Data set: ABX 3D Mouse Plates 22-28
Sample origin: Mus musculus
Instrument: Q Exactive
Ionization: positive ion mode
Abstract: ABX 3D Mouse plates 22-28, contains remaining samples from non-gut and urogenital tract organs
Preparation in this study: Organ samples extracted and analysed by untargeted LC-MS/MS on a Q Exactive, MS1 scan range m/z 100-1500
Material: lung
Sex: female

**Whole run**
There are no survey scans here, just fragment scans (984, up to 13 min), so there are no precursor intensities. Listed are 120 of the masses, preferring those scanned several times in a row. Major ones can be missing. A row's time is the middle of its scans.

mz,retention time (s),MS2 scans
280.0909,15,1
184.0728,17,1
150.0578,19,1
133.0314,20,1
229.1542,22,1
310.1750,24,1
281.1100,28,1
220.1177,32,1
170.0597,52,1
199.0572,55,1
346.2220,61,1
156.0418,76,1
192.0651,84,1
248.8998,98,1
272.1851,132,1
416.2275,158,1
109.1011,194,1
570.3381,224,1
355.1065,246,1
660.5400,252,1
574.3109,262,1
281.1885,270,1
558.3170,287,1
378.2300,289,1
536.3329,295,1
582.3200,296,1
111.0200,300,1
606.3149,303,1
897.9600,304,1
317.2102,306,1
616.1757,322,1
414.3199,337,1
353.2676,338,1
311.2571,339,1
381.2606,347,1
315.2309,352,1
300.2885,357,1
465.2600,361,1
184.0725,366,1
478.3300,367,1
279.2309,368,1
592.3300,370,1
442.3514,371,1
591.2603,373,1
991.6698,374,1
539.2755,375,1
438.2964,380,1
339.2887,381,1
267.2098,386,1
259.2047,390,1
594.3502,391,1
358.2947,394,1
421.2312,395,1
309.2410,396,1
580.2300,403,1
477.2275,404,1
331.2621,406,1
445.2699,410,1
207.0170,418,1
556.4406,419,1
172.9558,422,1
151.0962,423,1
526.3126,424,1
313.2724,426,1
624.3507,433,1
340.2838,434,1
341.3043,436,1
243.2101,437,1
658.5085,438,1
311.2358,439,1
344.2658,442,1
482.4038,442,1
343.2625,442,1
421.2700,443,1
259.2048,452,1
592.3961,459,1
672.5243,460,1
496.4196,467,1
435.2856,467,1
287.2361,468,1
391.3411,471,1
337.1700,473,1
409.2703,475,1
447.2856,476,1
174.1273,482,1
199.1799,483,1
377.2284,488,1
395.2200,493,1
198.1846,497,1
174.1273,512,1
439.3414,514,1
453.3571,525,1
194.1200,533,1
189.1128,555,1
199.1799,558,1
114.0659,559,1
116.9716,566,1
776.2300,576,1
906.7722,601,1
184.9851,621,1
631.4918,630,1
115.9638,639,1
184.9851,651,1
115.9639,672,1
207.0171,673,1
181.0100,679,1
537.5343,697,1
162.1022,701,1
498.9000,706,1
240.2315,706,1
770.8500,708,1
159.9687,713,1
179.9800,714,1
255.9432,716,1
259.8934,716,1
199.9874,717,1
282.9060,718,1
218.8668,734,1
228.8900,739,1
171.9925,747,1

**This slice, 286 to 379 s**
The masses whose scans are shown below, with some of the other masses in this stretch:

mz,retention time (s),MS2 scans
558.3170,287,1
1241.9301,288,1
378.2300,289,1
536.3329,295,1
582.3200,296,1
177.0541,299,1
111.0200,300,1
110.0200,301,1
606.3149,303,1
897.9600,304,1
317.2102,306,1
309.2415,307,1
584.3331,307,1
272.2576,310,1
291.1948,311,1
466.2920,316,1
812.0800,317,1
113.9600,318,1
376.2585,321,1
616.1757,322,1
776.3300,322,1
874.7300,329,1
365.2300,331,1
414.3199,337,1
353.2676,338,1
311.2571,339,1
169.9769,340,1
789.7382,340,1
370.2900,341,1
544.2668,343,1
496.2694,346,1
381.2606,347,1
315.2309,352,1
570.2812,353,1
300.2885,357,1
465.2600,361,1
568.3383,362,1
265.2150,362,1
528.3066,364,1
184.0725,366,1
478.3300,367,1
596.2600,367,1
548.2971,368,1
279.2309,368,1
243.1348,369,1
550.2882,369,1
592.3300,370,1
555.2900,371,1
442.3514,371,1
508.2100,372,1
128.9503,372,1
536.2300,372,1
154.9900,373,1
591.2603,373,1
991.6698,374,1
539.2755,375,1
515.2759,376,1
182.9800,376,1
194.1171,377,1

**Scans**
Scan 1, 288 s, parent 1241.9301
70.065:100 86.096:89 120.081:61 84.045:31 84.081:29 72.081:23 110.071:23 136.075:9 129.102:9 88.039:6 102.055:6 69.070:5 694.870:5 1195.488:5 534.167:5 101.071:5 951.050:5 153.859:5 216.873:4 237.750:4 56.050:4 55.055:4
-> Small ions: 136.075 C8H10NO+, 129.102 C6H13N2O+, 120.081 C8H10N+, 110.071 C5H8N3+, 102.055 C4H8NO2+, 101.071 C4H9N2O+, 88.039 C3H6NO2+, 86.096 C5H12N+, 84.081 C5H10N+, 84.045 C4H6NO+, 72.081 C4H10N+, 70.065 C4H8N+, 69.070 C5H9+. Commonly read as 120.081 (phenylalanine immonium), 110.071 (histidine immonium), 86.096 (leucine or isoleucine immonium), though other structures fit. Formula: undetermined. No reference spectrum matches.

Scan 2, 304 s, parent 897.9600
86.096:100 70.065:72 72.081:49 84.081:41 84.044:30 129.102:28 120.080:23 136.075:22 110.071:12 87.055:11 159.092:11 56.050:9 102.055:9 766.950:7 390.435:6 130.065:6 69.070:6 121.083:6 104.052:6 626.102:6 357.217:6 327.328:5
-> Small ions: 159.092 C10H11N2+, 136.075 C8H10NO+, 130.065 C9H8N+, 129.102 C6H13N2O+, 120.080 C8H10N+, 110.071 C5H8N3+, 102.055 C4H8NO2+, 87.055 C3H7N2O+, 86.096 C5H12N+, 84.081 C5H10N+, 84.044 C4H6NO+, 72.081 C4H10N+, 70.065 C4H8N+, 69.070 C5H9+, 56.050 C3H6N+. Commonly read as 136.075 (tyrosine immonium), 120.080 (phenylalanine immonium), 86.096 (leucine or isoleucine immonium), though other structures fit. Formula: undetermined. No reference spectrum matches.

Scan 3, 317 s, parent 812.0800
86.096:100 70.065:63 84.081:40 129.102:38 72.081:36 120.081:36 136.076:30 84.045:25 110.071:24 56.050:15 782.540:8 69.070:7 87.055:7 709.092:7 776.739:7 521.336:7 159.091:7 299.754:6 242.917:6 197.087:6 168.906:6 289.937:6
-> Small ions: 159.091 C10H11N2+, 136.076 C8H10NO+, 129.102 C6H13N2O+, 120.081 C8H10N+, 110.071 C5H8N3+, 87.055 C3H7N2O+, 86.096 C5H12N+, 84.081 C5H10N+, 84.045 C4H6NO+, 72.081 C4H10N+, 70.065 C4H8N+, 69.070 C5H9+, 56.050 C3H6N+. Commonly read as 136.076 (tyrosine immonium), 120.081 (phenylalanine immonium), 110.071 (histidine immonium), though other structures fit. Formula: undetermined. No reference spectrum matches.

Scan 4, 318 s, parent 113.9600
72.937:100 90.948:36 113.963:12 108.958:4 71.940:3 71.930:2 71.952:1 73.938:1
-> Likely inorganic or metal-containing ion.

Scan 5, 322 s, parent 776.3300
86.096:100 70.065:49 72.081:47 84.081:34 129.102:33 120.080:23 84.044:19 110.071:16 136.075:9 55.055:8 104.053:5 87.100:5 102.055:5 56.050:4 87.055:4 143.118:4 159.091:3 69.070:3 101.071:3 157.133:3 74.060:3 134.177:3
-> Small ions: 136.075 C8H10NO+, 129.102 C6H13N2O+, 120.080 C8H10N+, 110.071 C5H8N3+, 86.096 C5H12N+, 84.081 C5H10N+, 84.044 C4H6NO+, 72.081 C4H10N+, 70.065 C4H8N+, 55.055 C4H7+. Commonly read as 120.080 (phenylalanine immonium), 110.071 (histidine immonium), 86.096 (leucine or isoleucine immonium), though other structures fit. Formula: undetermined. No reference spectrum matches.

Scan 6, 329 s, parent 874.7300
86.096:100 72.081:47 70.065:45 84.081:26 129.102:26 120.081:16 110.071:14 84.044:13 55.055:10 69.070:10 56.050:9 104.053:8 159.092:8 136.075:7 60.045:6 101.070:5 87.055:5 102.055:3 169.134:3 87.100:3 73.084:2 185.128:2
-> Small ions: 159.092 C10H11N2+, 136.075 C8H10NO+, 129.102 C6H13N2O+, 120.081 C8H10N+, 110.071 C5H8N3+, 86.096 C5H12N+, 84.081 C5H10N+, 84.044 C4H6NO+, 72.081 C4H10N+, 70.065 C4H8N+, 69.070 C5H9+, 60.045 C2H6NO+, 56.050 C3H6N+, 55.055 C4H7+. Commonly read as 120.081 (phenylalanine immonium), 86.096 (leucine or isoleucine immonium), 84.081 (lysine or pipecolate immonium), though other structures fit. Formula: undetermined. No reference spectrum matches.

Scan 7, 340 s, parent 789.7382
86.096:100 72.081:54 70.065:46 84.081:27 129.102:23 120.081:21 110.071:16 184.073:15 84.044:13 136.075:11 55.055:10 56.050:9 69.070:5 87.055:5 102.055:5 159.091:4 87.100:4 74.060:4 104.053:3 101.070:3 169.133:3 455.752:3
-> Small ions: 136.075 C8H10NO+, 129.102 C6H13N2O+, 120.081 C8H10N+, 110.071 C5H8N3+, 87.055 C3H7N2O+, 86.096 C5H12N+, 84.081 C5H10N+, 84.044 C4H6NO+, 72.081 C4H10N+, 70.065 C4H8N+, 69.070 C5H9+, 56.050 C3H6N+, 55.055 C4H7+. Commonly read as 120.081 (phenylalanine immonium), 110.071 (histidine immonium), 84.081 (lysine or pipecolate immonium), though other structures fit. Formula: undetermined. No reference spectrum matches.

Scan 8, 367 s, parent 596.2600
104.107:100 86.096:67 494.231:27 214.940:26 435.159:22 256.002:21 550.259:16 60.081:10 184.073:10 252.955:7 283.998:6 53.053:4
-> Small ions: 104.107 C5H14NO+, 86.096 C5H12N+, 60.081 C3H10N+. Commonly read as 104.107 (choline), though other structures fit. Formula: undetermined. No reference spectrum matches.

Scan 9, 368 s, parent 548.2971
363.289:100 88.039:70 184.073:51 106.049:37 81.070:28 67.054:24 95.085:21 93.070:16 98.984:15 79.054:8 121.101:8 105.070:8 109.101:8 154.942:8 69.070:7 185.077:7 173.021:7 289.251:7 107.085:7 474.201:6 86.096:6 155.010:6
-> Tentatively the lipid LPS 20:3 (C26H46NO9P, [M+H]+).
Peak formulas, by exact mass:
67.054 = C5H7+
69.070 = C5H9+
79.054 = C6H7+
81.070 = C6H9+
86.096 = C5H12N+
88.039 = C3H6NO2+
93.070 = C7H9+
95.085 = C7H11+
98.984 = H4O4P+
105.070 = C8H9+
106.049 = C3H8NO3+
107.085 = C8H11+
109.101 = C8H13+
121.101 = C9H13+
155.010 = C3H8O5P+
173.021 = C3H10O6P+
184.073 = C5H15NO4P+
289.251 = C20H33O+
363.289 = C23H39O3+

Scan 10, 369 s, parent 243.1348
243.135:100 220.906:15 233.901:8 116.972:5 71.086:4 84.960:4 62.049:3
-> Likely inorganic or metal-containing ion.

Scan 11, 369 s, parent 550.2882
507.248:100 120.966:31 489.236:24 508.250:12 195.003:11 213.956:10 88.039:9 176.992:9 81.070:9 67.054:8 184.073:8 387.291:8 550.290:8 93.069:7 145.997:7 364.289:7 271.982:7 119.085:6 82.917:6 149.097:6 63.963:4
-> Tentatively the lipid LPE 22:5 (C27H46NO7P, [M+Na]+).
Peak formulas, by exact mass:
67.054 = C5H7+
81.070 = C6H9+
88.039 = C3H6NO2+
93.069 = C7H9+
119.085 = C9H11+
145.997 = C2H6NNaO3P+
176.992 = C3H7NaO5P+
195.003 = C3H9NaO6P+
489.236 = C25H39NaO6P+
507.248 = C25H41NaO7P+
550.290 = precursor

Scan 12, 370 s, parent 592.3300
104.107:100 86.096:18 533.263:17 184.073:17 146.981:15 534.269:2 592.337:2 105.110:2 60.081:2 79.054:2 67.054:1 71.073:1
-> Small ions: 104.107 C5H14NO+, 86.096 C5H12N+. Commonly read as 104.107 (choline), though other structures fit. Formula: undetermined. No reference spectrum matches.

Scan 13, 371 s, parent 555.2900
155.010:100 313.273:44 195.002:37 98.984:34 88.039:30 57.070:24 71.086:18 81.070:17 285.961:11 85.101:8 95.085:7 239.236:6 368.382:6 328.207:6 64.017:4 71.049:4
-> Tentatively the lipid LPI 16:0 (C25H49O12P, [M+H-H2O]+).
Peak formulas, by exact mass:
57.070 = C4H9+
71.086 = C5H11+
81.070 = C6H9+
85.101 = C6H13+
95.085 = C7H11+
98.984 = H4O4P+
155.010 = C3H8O5P+
239.236 = C16H31O+
313.273 = C19H37O3+

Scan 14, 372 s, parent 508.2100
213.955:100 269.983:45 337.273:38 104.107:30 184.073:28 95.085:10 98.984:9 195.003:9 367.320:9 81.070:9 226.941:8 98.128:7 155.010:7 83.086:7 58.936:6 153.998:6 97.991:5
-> Small ions: 104.107 C5H14NO+, 95.085 C7H11+, 83.086 C6H11+, 81.070 C6H9+. Commonly read as 104.107 (choline), though other structures fit. Formula: undetermined. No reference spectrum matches.

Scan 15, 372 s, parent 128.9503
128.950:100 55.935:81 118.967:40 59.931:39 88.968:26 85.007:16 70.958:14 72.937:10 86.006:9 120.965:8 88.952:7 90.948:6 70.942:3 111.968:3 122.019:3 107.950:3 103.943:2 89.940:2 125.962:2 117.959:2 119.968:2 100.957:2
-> Likely inorganic or metal-containing ion.

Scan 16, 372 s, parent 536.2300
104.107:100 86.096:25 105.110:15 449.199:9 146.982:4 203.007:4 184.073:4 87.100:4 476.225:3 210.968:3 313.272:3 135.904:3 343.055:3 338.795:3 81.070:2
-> Small ions: 104.107 C5H14NO+, 86.096 C5H12N+. Commonly read as 104.107 (choline), though other structures fit. Formula: undetermined. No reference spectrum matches.

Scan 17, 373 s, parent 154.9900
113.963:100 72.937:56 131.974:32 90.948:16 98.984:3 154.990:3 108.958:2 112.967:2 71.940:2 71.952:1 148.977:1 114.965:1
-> Likely inorganic or metal-containing ion.

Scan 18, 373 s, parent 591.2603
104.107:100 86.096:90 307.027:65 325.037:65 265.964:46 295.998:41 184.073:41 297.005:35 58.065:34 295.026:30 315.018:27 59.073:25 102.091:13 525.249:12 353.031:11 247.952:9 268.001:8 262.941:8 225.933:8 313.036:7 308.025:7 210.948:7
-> Small ions: 104.107 C5H14NO+, 102.091 C5H12NO+, 86.096 C5H12N+, 58.065 C3H8N+. Commonly read as 104.107 (choline), though other structures fit. Formula: undetermined. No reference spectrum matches.

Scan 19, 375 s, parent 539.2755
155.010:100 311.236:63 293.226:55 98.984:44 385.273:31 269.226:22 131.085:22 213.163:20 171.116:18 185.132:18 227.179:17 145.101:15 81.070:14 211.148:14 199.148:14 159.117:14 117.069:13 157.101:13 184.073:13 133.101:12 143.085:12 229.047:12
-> Ion formula probably C28H44O8P+. This ion alone may not settle the call.
Peak formulas, by exact mass:
81.070 = C6H9+
98.984 = H4O4P+
117.069 = C9H9+
131.085 = C10H11+
133.101 = C10H13+
143.085 = C11H11+
145.101 = C11H13+
155.010 = C3H8O5P+
157.101 = C12H13+
159.117 = C12H15+
171.116 = C13H15+
185.132 = C14H17+
199.148 = C15H19+
211.148 = C16H19+
213.163 = C16H21+
227.179 = C17H23+
229.047 = C6H14O7P+
269.226 = C20H29+
293.226 = C22H29+
311.236 = C22H31O+
385.273 = C25H37O3+

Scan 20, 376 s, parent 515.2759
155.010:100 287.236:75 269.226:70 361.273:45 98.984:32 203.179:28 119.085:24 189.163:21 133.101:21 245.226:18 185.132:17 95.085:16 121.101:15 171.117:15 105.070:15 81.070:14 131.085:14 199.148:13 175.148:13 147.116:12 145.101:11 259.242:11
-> Ion formula probably C26H44O8P+.
Peak formulas, by exact mass:
81.070 = C6H9+
95.085 = C7H11+
98.984 = H4O4P+
105.070 = C8H9+
119.085 = C9H11+
121.101 = C9H13+
131.085 = C10H11+
133.101 = C10H13+
145.101 = C11H13+
147.116 = C11H15+
155.010 = C3H8O5P+
171.117 = C13H15+
175.148 = C13H19+
185.132 = C14H17+
189.163 = C14H21+
199.148 = C15H19+
203.179 = C15H23+
245.226 = C18H29+
259.242 = C19H31+
269.226 = C20H29+
287.236 = C20H31O+
361.273 = C23H37O3+

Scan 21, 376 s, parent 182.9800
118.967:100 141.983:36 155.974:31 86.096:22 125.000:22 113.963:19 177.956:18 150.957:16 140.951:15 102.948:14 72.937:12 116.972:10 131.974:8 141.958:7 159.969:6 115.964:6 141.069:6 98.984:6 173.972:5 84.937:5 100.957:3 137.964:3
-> Likely inorganic or metal-containing ion.

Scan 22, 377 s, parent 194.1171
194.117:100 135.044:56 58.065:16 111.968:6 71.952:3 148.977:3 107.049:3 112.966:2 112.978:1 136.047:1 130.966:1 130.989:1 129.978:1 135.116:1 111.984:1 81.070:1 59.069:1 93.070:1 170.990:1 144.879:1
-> Ion formula C11H16NO2+; adduct and structure open. This scan alone may not settle the call.
Candidates for C11H16NO2 [M]+, with the chance of each:
(4-carboxyphenyl)methyl-trimethylazanium, C[N+](C)(C)Cc1ccc(C(=O)O)cc1: 34%
other: 66%
Peak formulas, by exact mass:
58.065 = C3H8N+
107.049 = C7H7O+
135.044 = C8H7O2+
194.117 = precursor

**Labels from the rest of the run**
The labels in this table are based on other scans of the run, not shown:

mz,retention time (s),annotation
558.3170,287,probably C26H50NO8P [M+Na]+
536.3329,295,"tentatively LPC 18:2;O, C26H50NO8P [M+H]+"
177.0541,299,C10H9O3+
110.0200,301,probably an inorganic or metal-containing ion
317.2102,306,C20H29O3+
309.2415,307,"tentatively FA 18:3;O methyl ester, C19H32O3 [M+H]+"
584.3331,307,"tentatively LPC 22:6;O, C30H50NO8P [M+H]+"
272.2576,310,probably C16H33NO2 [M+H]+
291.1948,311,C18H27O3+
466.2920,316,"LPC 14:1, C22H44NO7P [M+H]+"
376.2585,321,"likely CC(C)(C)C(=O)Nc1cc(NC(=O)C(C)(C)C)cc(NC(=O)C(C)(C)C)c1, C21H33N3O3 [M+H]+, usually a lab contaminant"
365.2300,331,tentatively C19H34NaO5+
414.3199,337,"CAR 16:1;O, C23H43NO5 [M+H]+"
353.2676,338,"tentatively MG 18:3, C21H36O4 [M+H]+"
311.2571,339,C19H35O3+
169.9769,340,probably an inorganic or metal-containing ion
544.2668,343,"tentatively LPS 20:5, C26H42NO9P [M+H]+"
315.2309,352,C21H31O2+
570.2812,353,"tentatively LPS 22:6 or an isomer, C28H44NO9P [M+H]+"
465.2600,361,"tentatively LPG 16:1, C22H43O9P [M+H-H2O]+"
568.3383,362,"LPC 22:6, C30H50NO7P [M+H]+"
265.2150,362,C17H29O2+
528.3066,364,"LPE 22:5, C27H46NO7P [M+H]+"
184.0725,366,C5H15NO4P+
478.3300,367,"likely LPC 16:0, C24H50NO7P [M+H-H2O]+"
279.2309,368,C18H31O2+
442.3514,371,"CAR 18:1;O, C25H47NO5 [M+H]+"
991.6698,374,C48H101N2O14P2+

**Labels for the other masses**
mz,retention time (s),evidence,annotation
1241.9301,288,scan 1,unknown
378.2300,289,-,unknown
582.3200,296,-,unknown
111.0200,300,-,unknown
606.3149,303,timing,probably [M+Na]+ of the molecule that gives 584.3331 (tentatively LPC 22:6;O)
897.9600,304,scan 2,unknown
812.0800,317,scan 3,unknown
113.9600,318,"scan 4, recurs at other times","probably an inorganic or metal-containing ion (perhaps background, or a peak's tail)"
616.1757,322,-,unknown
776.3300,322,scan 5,unknown
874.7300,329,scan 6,unknown
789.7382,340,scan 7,unknown
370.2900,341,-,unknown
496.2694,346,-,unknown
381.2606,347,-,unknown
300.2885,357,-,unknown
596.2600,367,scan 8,unknown
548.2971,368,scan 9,"tentatively LPS 20:3, C26H46NO9P [M+H]+"
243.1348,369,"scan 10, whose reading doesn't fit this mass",unknown
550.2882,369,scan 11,"tentatively LPE 22:5, C27H46NO7P [M+Na]+"
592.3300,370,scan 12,unknown
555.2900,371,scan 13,"tentatively LPI 16:0, C25H49O12P [M+H-H2O]+"
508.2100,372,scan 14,unknown
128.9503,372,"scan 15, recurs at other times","probably an inorganic or metal-containing ion (perhaps background, or a peak's tail)"
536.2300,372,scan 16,unknown
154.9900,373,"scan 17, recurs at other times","probably an inorganic or metal-containing ion (perhaps background, or a peak's tail)"
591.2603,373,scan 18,unknown
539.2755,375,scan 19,tentatively C28H44O8P+
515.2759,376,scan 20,tentatively C26H44O8P+
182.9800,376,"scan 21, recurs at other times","probably an inorganic or metal-containing ion (perhaps background, or a peak's tail)"
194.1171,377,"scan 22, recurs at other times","probably C11H16NO2+ (perhaps background, or a peak's tail)"

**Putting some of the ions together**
- At 307 s, 2 masses probably come from one molecule, tentatively LPC 22:6;O (C30H50NO8P): 584.3331 [M+H]+ and 606.3149 [M+Na]+.